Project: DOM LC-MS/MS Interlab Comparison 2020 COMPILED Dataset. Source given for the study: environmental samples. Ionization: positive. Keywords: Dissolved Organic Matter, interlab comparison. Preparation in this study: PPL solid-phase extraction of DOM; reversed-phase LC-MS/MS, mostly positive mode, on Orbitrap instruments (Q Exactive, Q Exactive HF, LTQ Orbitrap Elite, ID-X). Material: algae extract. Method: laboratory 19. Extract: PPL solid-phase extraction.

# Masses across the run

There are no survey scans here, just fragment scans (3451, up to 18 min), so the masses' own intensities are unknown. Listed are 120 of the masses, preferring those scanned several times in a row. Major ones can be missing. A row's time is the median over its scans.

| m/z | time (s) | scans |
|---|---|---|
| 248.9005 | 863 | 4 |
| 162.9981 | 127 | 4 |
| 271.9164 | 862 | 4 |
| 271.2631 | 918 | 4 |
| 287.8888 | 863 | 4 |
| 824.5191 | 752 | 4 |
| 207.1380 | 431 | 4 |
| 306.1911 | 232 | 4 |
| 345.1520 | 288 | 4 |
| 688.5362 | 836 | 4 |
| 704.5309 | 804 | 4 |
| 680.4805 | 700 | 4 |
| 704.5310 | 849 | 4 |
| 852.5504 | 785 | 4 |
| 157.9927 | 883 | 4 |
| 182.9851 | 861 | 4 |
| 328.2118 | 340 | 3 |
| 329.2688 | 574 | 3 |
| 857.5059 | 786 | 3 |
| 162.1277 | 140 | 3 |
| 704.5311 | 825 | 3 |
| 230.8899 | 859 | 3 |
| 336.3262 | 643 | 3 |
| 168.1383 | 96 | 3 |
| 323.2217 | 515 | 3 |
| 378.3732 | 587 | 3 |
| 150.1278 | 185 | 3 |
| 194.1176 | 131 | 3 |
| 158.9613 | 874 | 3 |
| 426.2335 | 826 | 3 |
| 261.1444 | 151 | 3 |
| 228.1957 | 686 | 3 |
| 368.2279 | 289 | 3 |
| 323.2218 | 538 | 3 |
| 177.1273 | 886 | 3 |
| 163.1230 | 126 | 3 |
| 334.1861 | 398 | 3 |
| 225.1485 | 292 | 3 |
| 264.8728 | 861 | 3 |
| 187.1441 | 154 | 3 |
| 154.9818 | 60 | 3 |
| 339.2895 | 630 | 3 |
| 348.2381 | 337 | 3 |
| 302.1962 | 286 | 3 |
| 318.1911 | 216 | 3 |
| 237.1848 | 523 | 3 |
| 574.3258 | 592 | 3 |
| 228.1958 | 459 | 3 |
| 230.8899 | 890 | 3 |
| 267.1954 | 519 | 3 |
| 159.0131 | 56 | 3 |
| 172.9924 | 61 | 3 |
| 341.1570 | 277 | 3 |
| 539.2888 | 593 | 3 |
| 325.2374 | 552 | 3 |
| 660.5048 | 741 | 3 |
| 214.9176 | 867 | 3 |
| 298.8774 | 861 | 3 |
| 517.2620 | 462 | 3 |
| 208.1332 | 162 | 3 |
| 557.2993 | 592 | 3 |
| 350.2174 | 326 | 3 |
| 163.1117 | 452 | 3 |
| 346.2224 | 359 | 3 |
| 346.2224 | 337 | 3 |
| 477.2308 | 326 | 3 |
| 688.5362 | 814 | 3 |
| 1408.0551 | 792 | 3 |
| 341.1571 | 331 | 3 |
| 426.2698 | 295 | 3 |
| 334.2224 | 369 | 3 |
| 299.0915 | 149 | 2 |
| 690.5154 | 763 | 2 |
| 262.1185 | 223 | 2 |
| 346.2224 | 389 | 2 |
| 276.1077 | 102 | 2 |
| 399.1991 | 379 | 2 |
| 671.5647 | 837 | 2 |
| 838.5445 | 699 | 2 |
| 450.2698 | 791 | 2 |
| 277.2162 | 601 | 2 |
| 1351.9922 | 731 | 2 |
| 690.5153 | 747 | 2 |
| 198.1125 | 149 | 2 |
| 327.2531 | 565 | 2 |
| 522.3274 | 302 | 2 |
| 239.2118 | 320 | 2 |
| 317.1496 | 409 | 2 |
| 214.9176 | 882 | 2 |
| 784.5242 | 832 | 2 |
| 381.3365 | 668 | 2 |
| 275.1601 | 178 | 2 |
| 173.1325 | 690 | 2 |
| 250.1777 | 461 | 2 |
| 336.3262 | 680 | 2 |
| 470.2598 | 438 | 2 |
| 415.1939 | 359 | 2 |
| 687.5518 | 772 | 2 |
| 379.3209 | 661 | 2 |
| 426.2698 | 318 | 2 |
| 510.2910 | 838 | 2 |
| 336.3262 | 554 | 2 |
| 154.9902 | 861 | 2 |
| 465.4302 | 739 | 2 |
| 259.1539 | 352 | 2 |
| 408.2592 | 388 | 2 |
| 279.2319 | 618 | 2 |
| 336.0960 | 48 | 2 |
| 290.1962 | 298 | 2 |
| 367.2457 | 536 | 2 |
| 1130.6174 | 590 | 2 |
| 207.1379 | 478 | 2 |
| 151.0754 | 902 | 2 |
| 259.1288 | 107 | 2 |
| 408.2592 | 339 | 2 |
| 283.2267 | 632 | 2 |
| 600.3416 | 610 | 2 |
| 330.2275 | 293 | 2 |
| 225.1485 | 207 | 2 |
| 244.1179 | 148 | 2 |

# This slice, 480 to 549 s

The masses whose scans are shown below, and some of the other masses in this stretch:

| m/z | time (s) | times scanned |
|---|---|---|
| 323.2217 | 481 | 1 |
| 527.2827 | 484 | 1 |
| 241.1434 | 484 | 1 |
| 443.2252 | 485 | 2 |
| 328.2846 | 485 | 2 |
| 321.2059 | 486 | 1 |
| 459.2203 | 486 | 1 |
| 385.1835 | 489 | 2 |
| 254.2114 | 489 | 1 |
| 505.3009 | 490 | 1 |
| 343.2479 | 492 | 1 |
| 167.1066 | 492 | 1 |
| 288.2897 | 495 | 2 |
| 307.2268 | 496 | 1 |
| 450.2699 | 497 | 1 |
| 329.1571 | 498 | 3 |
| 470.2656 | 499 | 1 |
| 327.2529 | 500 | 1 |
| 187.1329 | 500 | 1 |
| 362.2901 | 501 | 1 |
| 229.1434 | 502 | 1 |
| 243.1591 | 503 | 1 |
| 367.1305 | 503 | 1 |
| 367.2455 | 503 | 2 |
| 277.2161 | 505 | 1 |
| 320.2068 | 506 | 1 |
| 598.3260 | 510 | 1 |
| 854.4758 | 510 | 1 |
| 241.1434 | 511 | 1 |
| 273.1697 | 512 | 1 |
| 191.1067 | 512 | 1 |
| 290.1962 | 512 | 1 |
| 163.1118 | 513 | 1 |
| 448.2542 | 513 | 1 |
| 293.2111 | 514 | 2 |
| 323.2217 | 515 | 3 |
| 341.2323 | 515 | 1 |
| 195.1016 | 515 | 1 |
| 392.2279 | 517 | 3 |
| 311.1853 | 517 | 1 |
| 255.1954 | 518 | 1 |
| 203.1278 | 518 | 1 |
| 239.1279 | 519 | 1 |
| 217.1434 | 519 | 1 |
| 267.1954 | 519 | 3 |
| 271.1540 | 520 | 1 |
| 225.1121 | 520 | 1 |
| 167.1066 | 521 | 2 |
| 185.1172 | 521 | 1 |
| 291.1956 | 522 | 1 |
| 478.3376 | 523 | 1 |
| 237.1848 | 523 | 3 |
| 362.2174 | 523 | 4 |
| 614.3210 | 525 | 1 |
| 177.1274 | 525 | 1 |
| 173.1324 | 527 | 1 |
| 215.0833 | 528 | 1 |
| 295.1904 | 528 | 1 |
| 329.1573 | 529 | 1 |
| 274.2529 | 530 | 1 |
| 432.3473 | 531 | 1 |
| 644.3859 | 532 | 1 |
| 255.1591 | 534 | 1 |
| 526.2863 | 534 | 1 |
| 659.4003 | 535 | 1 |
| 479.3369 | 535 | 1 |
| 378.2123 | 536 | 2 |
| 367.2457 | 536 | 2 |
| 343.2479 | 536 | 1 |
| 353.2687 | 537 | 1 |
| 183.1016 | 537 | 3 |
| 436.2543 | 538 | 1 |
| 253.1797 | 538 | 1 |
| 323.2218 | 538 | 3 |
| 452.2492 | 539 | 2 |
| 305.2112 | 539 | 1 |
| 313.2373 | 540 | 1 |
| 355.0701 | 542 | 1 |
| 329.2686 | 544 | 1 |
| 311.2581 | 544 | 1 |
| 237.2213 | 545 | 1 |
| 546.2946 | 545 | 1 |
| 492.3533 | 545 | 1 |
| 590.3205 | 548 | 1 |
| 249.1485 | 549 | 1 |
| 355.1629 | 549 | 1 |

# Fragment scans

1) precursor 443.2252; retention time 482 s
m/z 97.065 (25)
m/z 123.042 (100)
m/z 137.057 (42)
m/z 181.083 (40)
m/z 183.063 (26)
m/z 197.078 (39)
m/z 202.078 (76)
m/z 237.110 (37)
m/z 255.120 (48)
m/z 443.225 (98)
Likely formula C20H36O9 ([M+Na]+, ion C20H36NaO9+). Estimated probability 0.73.
Assigned peaks: 97.065 C6H9O+; 123.042 C5H8NaO2+; 137.057 C6H10NaO2+; 181.083 C8H14NaO3+; 183.063 C7H12NaO4+; 197.078 C8H14NaO4+; 237.110 C11H18NaO4+; 255.120 C11H20NaO5+; 443.225 C20H36NaO9+ precursor

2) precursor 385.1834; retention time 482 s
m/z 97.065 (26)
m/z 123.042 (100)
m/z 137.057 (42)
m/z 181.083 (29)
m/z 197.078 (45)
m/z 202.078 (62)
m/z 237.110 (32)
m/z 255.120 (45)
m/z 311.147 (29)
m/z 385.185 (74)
Ion formula probably C17H30NaO8+. Estimated probability 0.62.
Assigned peaks: 97.065 C6H9O+; 123.042 C5H8NaO2+; 137.057 C6H10NaO2+; 181.083 C8H14NaO3+; 197.078 C8H14NaO4+; 237.110 C11H18NaO4+; 255.120 C11H20NaO5+; 311.147 C14H24NaO6+ (loss of C3H6O2); 385.185 C17H30NaO8+ precursor

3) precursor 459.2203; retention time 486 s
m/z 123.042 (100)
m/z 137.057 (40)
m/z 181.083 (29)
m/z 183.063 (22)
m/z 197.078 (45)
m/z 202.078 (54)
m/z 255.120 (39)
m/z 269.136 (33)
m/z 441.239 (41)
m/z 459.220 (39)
Likely formula C20H36O10 ([M+Na]+, ion C20H36NaO10+). Estimated probability 0.74.
Assigned peaks: 123.042 C5H8NaO2+; 137.057 C6H10NaO2+; 181.083 C8H14NaO3+; 183.063 C7H12NaO4+; 197.078 C8H14NaO4+; 255.120 C11H20NaO5+; 269.136 C12H22NaO5+; 459.220 C20H36NaO10+ precursor

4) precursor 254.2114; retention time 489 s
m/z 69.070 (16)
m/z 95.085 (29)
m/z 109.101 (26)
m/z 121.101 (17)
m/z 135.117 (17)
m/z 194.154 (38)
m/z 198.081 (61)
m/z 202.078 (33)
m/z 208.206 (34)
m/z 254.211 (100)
Ion formula probably C15H28NO2+. Estimated probability 0.81.
Assigned peaks: 69.070 C5H9+; 95.085 C7H11+; 109.101 C8H13+; 135.117 C10H15+; 194.154 C12H20NO+ (loss of C3H8O); 208.206 C14H26N+ (loss of CH2O2); 254.211 C15H28NO2+ precursor

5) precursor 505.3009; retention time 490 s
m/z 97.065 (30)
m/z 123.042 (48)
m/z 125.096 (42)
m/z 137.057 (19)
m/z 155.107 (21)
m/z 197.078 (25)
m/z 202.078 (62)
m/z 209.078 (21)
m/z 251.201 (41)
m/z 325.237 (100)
Ion formula C25H45O10+; adduct and structure open. Another ion of the same compound would help confirm this. Estimated probability 0.93.
Assigned peaks: 97.065 C6H9O+; 155.107 C9H15O2+; 251.201 C16H27O2+; 325.237 C19H33O4+

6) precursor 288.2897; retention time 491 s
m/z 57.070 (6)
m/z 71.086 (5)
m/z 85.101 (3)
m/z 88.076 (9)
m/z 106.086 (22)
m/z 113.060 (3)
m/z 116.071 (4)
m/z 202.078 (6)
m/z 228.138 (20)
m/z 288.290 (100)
Ion formula probably C17H38NO2+. Estimated probability 0.87.
Candidates for C17H34O2 [M+NH4]+, with the chance of each: Methyl hexadecanoate, CCCCCCCCCCCCCCCC(=O)OC, p=0.25; FA 17:0, CCCCCCCCCCCCCCCCC(=O)O, p=0.10; other, p=0.65
Assigned peaks: 57.070 C4H9+; 71.086 C5H11+; 85.101 C6H13+; 88.076 C4H10NO+; 106.086 C4H12NO2+; 288.290 C17H38NO2+ precursor

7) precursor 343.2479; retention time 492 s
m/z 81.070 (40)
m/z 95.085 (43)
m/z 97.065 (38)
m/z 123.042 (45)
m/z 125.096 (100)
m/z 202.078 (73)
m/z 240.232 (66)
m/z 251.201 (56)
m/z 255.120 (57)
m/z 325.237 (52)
Likely formula C19H34O5 ([M+H]+, ion C19H35O5+). Estimated probability 0.77.
Assigned peaks: 81.070 C6H9+; 95.085 C7H11+; 97.065 C6H9O+; 251.201 C16H27O2+ (loss of C3H8O3); 325.237 C19H33O4+ (loss of H2O)

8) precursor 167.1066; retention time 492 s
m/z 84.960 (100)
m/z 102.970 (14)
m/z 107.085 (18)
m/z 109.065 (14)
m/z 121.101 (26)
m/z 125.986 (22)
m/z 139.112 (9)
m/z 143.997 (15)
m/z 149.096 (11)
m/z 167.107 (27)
Ion formula C10H15O2+; adduct and structure open. This scan alone may not settle the call. Some main peaks are unassigned, so the spectrum may be mixed.

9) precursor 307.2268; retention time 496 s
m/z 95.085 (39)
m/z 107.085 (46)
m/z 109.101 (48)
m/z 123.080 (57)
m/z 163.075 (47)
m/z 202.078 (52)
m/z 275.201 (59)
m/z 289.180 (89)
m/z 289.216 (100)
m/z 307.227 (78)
Likely formula C19H30O3 ([M+H]+, ion C19H31O3+). Estimated probability 0.72.
Assigned peaks: 95.085 C7H11+; 107.085 C8H11+; 109.101 C8H13+; 163.075 C10H11O2+; 275.201 C18H27O2+ (loss of CH4O); 289.216 C19H29O2+ (loss of H2O); 307.227 C19H31O3+ precursor

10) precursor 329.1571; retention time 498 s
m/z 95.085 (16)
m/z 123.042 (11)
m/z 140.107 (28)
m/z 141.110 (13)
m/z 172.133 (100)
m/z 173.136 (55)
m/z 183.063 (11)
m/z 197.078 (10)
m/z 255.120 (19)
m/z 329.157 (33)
Ion formula probably C14H26NaO7+. This scan alone may not settle the call. Some main peaks are unassigned, so the spectrum may be mixed.

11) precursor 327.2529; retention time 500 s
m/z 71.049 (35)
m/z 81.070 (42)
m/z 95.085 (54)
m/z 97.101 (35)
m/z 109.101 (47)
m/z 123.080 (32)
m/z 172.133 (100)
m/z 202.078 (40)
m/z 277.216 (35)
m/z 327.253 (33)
Likely formula C19H34O4 ([M+H]+, ion C19H35O4+). Estimated probability 0.77.
Assigned peaks: 71.049 C4H7O+; 81.070 C6H9+; 95.085 C7H11+; 97.101 C7H13+; 109.101 C8H13+; 277.216 C18H29O2+; 327.253 C19H35O4+ precursor

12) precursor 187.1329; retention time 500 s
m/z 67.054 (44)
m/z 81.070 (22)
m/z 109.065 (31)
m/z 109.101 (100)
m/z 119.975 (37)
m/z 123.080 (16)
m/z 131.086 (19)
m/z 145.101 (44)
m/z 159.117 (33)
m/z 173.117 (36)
Likely formula C10H18O3 ([M+H]+, ion C10H19O3+). Estimated probability 0.83.
Assigned peaks: 67.054 C5H7+; 81.070 C6H9+; 109.065 C7H9O+; 109.101 C8H13+ (loss of C2H6O3); 173.117 C9H17O3+ (loss of CH2)

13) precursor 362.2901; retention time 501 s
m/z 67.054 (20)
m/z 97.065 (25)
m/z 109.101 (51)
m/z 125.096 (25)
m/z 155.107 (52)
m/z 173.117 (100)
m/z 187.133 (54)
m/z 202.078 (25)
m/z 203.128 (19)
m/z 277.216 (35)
Likely formula C19H36O5 ([M+NH4]+, ion C19H40NO5+). Estimated probability 0.95. Likely class: Fatty Acyls.
Assigned peaks: 67.054 C5H7+; 97.065 C6H9O+; 109.101 C8H13+; 155.107 C9H15O2+; 173.117 C9H17O3+; 187.133 C10H19O3+; 203.128 C10H19O4+; 277.216 C18H29O2+

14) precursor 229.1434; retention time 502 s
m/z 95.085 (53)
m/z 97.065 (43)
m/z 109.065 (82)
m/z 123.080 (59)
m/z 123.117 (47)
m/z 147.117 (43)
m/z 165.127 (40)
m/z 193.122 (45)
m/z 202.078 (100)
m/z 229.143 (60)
Ion formula C12H21O4+; adduct and structure open. Estimated probability 1.00.
Assigned peaks: 95.085 C7H11+; 97.065 C6H9O+; 109.065 C7H9O+; 147.117 C11H15+; 165.127 C11H17O+ (loss of CH2O2 + H2O); 193.122 C12H17O2+ (loss of 2 H2O); 229.143 C12H21O4+ precursor

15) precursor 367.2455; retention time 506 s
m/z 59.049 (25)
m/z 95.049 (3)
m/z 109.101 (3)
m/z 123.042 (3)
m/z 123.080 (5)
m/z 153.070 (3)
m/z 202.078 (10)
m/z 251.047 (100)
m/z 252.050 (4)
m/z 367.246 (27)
Comes out with scan 13, and the two masses fit one molecule, C19H36O5, as [M+NH4]+ there and [M+Na]+ here. That would make the ion C19H36NaO5+.

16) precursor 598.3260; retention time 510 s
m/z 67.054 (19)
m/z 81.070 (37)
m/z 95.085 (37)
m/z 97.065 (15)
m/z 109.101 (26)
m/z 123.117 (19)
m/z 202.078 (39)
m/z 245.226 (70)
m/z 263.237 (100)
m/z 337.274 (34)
A weak lead: SQMG 18:2, C27H48O11S, [M+NH4]+. Estimated probability 0.57.
Assigned peaks: 67.054 C5H7+; 81.070 C6H9+; 95.085 C7H11+; 97.065 C6H9O+; 109.101 C8H13+; 245.226 C18H29+; 263.237 C18H31O+; 337.274 C21H37O3+

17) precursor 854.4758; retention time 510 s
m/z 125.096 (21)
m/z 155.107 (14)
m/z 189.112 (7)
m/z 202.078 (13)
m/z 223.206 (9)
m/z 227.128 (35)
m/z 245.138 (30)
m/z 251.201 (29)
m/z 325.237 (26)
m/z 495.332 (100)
By mass alone: 155.107 C9H15O2+. Formula: undetermined. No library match.

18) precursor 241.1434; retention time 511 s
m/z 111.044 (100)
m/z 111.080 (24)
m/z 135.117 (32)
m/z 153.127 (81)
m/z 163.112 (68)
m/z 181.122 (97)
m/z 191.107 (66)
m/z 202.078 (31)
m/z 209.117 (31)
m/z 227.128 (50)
Likely formula C13H20O4 ([M+H]+, ion C13H21O4+). Estimated probability 0.72.
Candidates for C13H20O4 [M+H]+, with the chance of each: methyl 7-(3-hydroxy-5-oxocyclopenten-1-yl)heptanoate, COC(=O)CCCCCCC1=CC(O)CC1=O, p=0.09; methyl 7-(2,5-dioxocyclopentyl)heptanoate, COC(=O)CCCCCCC1C(=O)CCC1=O, p=0.09; methyl 7-(2-methyl-5-oxo-2H-furan-4-yl)heptanoate, COC(=O)CCCCCCC1=CC(C)OC1=O, p=0.04; methyl 7-(4-hydroxy-5-oxocyclopenten-1-yl)heptanoate, COC(=O)CCCCCCC1=CCC(O)C1=O, p=0.04; other, p=0.74
Assigned peaks: 111.044 C6H7O2+; 111.080 C7H11O+; 135.117 C10H15+; 153.127 C10H17O+ (loss of C3H4O3); 163.112 C11H15O+ (loss of C2H6O3); 181.122 C11H17O2+ (loss of C2H4O2); 191.107 C12H15O2+; 209.117 C12H17O3+ (loss of CH4O); 227.128 C12H19O4+ (loss of CH2)

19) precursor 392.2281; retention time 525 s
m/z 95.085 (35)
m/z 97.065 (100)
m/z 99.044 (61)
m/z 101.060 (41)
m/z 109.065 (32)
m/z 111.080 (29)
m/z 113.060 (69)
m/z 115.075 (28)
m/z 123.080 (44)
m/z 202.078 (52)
Likely formula C18H30O8 ([M+NH4]+, ion C18H34NO8+). Estimated probability 0.82.
Assigned peaks: 95.085 C7H11+; 97.065 C6H9O+; 99.044 C5H7O2+; 101.060 C5H9O2+; 109.065 C7H9O+; 111.080 C7H11O+; 113.060 C6H9O2+; 115.075 C6H11O2+

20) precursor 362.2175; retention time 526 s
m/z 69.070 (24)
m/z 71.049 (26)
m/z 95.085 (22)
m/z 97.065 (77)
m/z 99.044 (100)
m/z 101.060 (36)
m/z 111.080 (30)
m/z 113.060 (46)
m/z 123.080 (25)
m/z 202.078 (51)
Ion formula probably C17H32NO7+. Estimated probability 0.77.
Candidates for C17H28O7 [M+NH4]+, with the chance of each: Monic acid A, CC(=CC(=O)O)CC1OCC(CC2OC2C(C)C(C)O)C(O)C1O, p=0.15; CC(=CC(=O)O)C(O)C1OCC(CC=CC(C)C(C)O)C(O)C1O, p=0.05; other, p=0.80
Assigned peaks: 69.070 C5H9+; 71.049 C4H7O+; 95.085 C7H11+; 97.065 C6H9O+; 99.044 C5H7O2+; 101.060 C5H9O2+; 111.080 C7H11O+; 113.060 C6H9O2+

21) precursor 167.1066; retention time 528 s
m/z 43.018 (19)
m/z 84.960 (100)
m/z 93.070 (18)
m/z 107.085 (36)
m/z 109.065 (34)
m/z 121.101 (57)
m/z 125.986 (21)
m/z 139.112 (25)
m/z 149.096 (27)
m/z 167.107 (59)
Ion formula C10H15O2+; adduct and structure open. Estimated probability 1.00.
Assigned peaks: 43.018 C2H3O+; 93.070 C7H9+ (loss of C3H6O2); 107.085 C8H11+ (loss of C2H4O2); 109.065 C7H9O+ (loss of C3H6O); 139.112 C9H15O+ (loss of CO); 149.096 C10H13O+ (loss of H2O); 167.107 C10H15O2+ precursor

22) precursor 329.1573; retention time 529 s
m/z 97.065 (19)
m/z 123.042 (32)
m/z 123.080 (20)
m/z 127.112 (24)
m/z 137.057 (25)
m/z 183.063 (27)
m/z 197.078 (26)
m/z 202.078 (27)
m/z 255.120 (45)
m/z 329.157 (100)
Likely formula C14H26O7 ([M+Na]+, ion C14H26NaO7+). Estimated probability 0.78.
Assigned peaks: 97.065 C6H9O+; 123.042 C5H8NaO2+; 127.112 C8H15O+; 137.057 C6H10NaO2+; 183.063 C7H12NaO4+; 197.078 C8H14NaO4+; 255.120 C11H20NaO5+ (loss of C3H6O2); 329.157 C14H26NaO7+ precursor

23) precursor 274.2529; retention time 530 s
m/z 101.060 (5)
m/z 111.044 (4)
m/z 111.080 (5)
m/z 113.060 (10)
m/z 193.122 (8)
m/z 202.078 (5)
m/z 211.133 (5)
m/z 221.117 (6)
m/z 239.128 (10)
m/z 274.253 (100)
Formula: undetermined. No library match.

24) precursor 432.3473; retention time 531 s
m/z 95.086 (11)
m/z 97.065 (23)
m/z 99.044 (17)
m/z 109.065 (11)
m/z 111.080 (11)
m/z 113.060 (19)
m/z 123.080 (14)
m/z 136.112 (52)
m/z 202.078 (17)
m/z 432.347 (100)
Ion formula probably C27H46NO3+. Estimated probability 0.65.
Assigned peaks: 95.086 C7H11+; 97.065 C6H9O+; 99.044 C5H7O2+; 109.065 C7H9O+; 111.080 C7H11O+; 113.060 C6H9O2+; 136.112 C9H14N+; 432.347 C27H46NO3+ precursor

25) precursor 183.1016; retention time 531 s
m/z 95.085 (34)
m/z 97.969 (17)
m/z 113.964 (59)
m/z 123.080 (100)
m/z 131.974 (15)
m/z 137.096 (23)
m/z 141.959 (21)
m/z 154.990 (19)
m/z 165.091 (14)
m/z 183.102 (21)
Likely formula C10H14O3 ([M+H]+, ion C10H15O3+). Estimated probability 0.85.
Assigned peaks: 95.085 C7H11+ (loss of C3H4O3); 165.091 C10H13O2+ (loss of H2O); 183.102 C10H15O3+ precursor

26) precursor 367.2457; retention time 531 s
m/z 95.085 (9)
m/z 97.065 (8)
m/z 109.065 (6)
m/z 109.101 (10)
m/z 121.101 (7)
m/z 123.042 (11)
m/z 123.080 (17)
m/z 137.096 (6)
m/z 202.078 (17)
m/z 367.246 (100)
Ion formula C19H36NaO5+; adduct and structure open. Estimated probability 0.95. Likely class: Fatty Acyls. Another ion of the same compound would help confirm this.
Assigned peaks: 95.085 C7H11+; 97.065 C6H9O+; 109.065 C7H9O+; 109.101 C8H13+; 123.042 C5H8NaO2+; 367.246 C19H36NaO5+ precursor

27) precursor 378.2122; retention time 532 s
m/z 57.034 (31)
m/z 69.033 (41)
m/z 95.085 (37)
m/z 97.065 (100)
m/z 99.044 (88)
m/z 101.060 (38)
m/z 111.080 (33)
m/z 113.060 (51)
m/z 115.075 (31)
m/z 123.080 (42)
Ion formula C17H32NO8+; adduct and structure open. Estimated probability 0.91.
Candidates for C17H28O8 [M+NH4]+, with the chance of each: C(OCC(COCC1CO1)(COCC1CO1)COCC1CO1)C1CO1, p=0.12; other, p=0.88
Assigned peaks: 57.034 C3H5O+; 69.033 C4H5O+; 95.085 C7H11+; 97.065 C6H9O+; 99.044 C5H7O2+; 101.060 C5H9O2+; 111.080 C7H11O+; 113.060 C6H9O2+; 115.075 C6H11O2+

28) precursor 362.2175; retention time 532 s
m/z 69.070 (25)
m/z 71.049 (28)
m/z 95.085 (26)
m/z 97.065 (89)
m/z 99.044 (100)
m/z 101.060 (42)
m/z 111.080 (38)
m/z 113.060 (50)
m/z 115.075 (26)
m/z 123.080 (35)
Ion formula probably C17H32NO7+. Estimated probability 0.63.
Candidates for C17H28O7 [M+NH4]+, with the chance of each: Monic acid A, CC(=CC(=O)O)CC1OCC(CC2OC2C(C)C(C)O)C(O)C1O, p=0.29; CC(=CC(=O)O)C(O)C1OCC(CC=CC(C)C(C)O)C(O)C1O, p=0.03; other, p=0.68
Assigned peaks: 69.070 C5H9+; 71.049 C4H7O+; 95.085 C7H11+; 97.065 C6H9O+; 99.044 C5H7O2+; 101.060 C5H9O2+; 111.080 C7H11O+; 113.060 C6H9O2+; 115.075 C6H11O2+

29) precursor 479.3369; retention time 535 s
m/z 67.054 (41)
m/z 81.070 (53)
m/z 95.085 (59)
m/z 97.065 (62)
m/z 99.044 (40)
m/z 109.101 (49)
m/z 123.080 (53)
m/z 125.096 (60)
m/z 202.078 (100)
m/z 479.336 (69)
Ion formula C28H47O6+; adduct and structure open. Estimated probability 0.96.
Assigned peaks: 67.054 C5H7+; 81.070 C6H9+; 95.085 C7H11+; 97.065 C6H9O+; 99.044 C5H7O2+; 109.101 C8H13+; 479.336 C28H47O6+ precursor

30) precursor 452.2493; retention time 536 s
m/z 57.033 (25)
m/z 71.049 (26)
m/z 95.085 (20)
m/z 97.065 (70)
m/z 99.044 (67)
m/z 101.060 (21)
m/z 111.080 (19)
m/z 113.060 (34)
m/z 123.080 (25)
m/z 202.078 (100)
Ion formula probably C20H38NO10+. This scan alone may not settle the call. Estimated probability 0.73.
Assigned peaks: 57.033 C3H5O+; 71.049 C4H7O+; 95.085 C7H11+; 97.065 C6H9O+; 99.044 C5H7O2+; 101.060 C5H9O2+; 111.080 C7H11O+; 113.060 C6H9O2+

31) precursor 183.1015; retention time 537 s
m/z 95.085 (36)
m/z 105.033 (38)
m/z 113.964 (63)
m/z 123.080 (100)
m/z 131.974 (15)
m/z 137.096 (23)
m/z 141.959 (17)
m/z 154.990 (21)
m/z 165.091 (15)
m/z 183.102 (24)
Likely formula C10H14O3 ([M+H]+, ion C10H15O3+). Estimated probability 0.74.
Assigned peaks: 95.085 C7H11+ (loss of C3H4O3); 105.033 C7H5O+; 165.091 C10H13O2+ (loss of H2O); 183.102 C10H15O3+ precursor

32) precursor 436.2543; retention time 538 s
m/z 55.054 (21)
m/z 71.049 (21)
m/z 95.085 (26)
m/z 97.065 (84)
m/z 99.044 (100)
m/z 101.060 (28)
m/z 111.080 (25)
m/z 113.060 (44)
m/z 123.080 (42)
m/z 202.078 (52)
Likely formula C20H34O9 ([M+NH4]+, ion C20H38NO9+). Estimated probability 0.84.
Assigned peaks: 55.054 C4H7+; 71.049 C4H7O+; 95.085 C7H11+; 97.065 C6H9O+; 99.044 C5H7O2+; 101.060 C5H9O2+; 111.080 C7H11O+; 113.060 C6H9O2+

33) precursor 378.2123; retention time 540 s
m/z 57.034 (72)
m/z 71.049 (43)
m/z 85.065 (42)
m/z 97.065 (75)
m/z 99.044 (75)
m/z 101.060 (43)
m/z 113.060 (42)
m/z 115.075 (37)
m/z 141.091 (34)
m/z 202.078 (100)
Likely formula C17H28O8 ([M+NH4]+, ion C17H32NO8+). Estimated probability 0.86.
Candidates for C17H28O8 [M+NH4]+, with the chance of each: C(OCC(COCC1CO1)(COCC1CO1)COCC1CO1)C1CO1, p=0.13; other, p=0.87
Assigned peaks: 57.034 C3H5O+; 71.049 C4H7O+; 85.065 C5H9O+; 97.065 C6H9O+; 99.044 C5H7O2+; 101.060 C5H9O2+; 113.060 C6H9O2+; 115.075 C6H11O2+; 141.091 C8H13O2+

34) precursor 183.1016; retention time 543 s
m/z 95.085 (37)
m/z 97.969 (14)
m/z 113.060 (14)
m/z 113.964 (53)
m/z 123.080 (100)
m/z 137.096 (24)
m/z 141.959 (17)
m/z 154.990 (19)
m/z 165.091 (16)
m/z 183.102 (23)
Likely formula C10H14O3 ([M+H]+, ion C10H15O3+). Estimated probability 0.85.
Assigned peaks: 95.085 C7H11+ (loss of C3H4O3); 113.060 C6H9O2+ (loss of C4H6O); 165.091 C10H13O2+ (loss of H2O); 183.102 C10H15O3+ precursor

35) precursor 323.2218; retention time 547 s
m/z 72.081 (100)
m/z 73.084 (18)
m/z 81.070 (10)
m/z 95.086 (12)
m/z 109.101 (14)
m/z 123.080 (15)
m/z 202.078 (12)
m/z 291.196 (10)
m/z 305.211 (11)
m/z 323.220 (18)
Ion formula probably C19H31O4+.

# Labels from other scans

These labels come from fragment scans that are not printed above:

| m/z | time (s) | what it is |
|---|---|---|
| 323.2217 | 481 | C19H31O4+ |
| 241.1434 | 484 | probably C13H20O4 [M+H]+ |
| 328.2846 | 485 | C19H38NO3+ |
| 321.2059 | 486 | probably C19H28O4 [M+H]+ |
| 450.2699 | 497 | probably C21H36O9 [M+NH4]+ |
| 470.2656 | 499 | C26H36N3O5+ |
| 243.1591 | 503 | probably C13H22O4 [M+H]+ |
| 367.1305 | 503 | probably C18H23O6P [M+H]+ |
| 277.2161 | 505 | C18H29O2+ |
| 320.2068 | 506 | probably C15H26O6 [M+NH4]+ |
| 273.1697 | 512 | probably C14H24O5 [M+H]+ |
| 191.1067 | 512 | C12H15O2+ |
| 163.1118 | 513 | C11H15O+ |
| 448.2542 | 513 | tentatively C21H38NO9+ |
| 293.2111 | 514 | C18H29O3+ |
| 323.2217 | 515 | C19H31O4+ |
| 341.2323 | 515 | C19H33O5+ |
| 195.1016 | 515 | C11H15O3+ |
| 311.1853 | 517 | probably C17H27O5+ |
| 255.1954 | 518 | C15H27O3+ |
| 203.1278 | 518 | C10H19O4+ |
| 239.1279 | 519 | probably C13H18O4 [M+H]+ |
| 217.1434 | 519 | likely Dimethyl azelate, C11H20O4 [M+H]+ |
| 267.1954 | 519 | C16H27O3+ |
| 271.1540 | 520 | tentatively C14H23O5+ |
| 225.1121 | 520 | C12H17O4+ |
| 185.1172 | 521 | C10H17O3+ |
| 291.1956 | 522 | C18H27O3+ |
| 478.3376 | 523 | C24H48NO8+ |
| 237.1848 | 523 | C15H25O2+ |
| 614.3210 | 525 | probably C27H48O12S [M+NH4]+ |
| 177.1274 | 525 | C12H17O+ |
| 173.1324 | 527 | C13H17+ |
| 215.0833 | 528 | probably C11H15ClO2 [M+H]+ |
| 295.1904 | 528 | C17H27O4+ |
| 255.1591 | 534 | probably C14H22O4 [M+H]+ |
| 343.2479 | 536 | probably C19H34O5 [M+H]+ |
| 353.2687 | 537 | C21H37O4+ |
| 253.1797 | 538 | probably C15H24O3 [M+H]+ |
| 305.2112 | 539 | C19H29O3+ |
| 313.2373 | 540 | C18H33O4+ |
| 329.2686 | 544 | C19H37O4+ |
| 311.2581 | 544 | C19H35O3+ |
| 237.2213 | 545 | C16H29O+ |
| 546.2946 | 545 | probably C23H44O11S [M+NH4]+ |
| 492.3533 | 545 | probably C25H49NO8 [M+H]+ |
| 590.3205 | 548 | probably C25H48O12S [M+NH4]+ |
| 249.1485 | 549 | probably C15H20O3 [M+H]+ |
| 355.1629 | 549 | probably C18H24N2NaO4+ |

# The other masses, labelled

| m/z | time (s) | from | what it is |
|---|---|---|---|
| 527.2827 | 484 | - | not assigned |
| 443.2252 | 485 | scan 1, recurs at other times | probably C20H36O9 [M+Na]+ (perhaps background, or a peak's tail) |
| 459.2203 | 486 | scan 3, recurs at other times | probably C20H36O10 [M+Na]+ (perhaps background, or a peak's tail) |
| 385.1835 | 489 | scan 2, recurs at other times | tentatively C17H30NaO8+ (perhaps background, or a peak's tail) |
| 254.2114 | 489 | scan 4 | tentatively C15H28NO2+ |
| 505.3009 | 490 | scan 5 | probably C25H45O10+ |
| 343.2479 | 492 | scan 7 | probably C19H34O5 [M+H]+ |
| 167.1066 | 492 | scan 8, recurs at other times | probably C10H15O2+ (the spectrum may be mixed) (perhaps background, or a peak's tail) |
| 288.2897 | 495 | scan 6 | tentatively C17H38NO2+ |
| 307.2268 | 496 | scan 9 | probably C19H30O3 [M+H]+ |
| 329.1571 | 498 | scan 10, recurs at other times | tentatively C14H26NaO7+ (the spectrum may be mixed) (perhaps background, or a peak's tail) |
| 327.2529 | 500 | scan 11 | probably C19H34O4 [M+H]+ |
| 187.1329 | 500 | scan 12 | probably C10H18O3 [M+H]+ |
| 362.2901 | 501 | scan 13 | probably C19H36O5 [M+NH4]+ |
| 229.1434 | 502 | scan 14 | C12H21O4+ |
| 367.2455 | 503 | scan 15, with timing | probably [M+Na]+ of the molecule that gives 362.2901 (C19H36O5) |
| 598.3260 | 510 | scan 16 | tentatively SQMG 18:2, C27H48O11S [M+NH4]+ |
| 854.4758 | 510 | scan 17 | not assigned |
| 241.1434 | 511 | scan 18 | probably C13H20O4 [M+H]+ |
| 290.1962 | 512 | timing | probably [M+NH4]+ of the molecule that gives 273.1697 (C14H24O5) |
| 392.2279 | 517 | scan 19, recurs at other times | probably C18H30O8 [M+NH4]+ (perhaps background, or a peak's tail) |
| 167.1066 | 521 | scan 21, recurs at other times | C10H15O2+ (perhaps background, or a peak's tail) |
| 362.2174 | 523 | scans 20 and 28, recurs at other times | tentatively C17H32NO7+ (perhaps background, or a peak's tail) |
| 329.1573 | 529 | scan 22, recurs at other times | probably C14H26O7 [M+Na]+ (perhaps background, or a peak's tail) |
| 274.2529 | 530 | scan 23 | not assigned |
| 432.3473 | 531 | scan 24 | tentatively C27H46NO3+ |
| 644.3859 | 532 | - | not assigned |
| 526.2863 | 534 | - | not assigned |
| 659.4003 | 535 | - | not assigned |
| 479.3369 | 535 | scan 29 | C28H47O6+ |
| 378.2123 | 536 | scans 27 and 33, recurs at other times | probably C17H28O8 [M+NH4]+ (perhaps background, or a peak's tail) |
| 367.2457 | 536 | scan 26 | probably C19H36NaO5+ |
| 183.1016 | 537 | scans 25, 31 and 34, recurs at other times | probably C10H14O3 [M+H]+ (perhaps background, or a peak's tail) |
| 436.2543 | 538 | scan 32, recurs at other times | probably C20H34O9 [M+NH4]+ (perhaps background, or a peak's tail) |
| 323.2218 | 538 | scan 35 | tentatively C19H31O4+ |
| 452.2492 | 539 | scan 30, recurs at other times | tentatively C20H38NO10+ (perhaps background, or a peak's tail) |
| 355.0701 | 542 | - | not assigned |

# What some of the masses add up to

- At 501 s, 2 masses probably come from one molecule, C19H36O5: 362.2901 [M+NH4]+ and 367.2455 [M+Na]+.
- At 512 s, 2 masses probably come from one molecule, C14H24O5: 273.1697 [M+H]+ and 290.1962 [M+NH4]+.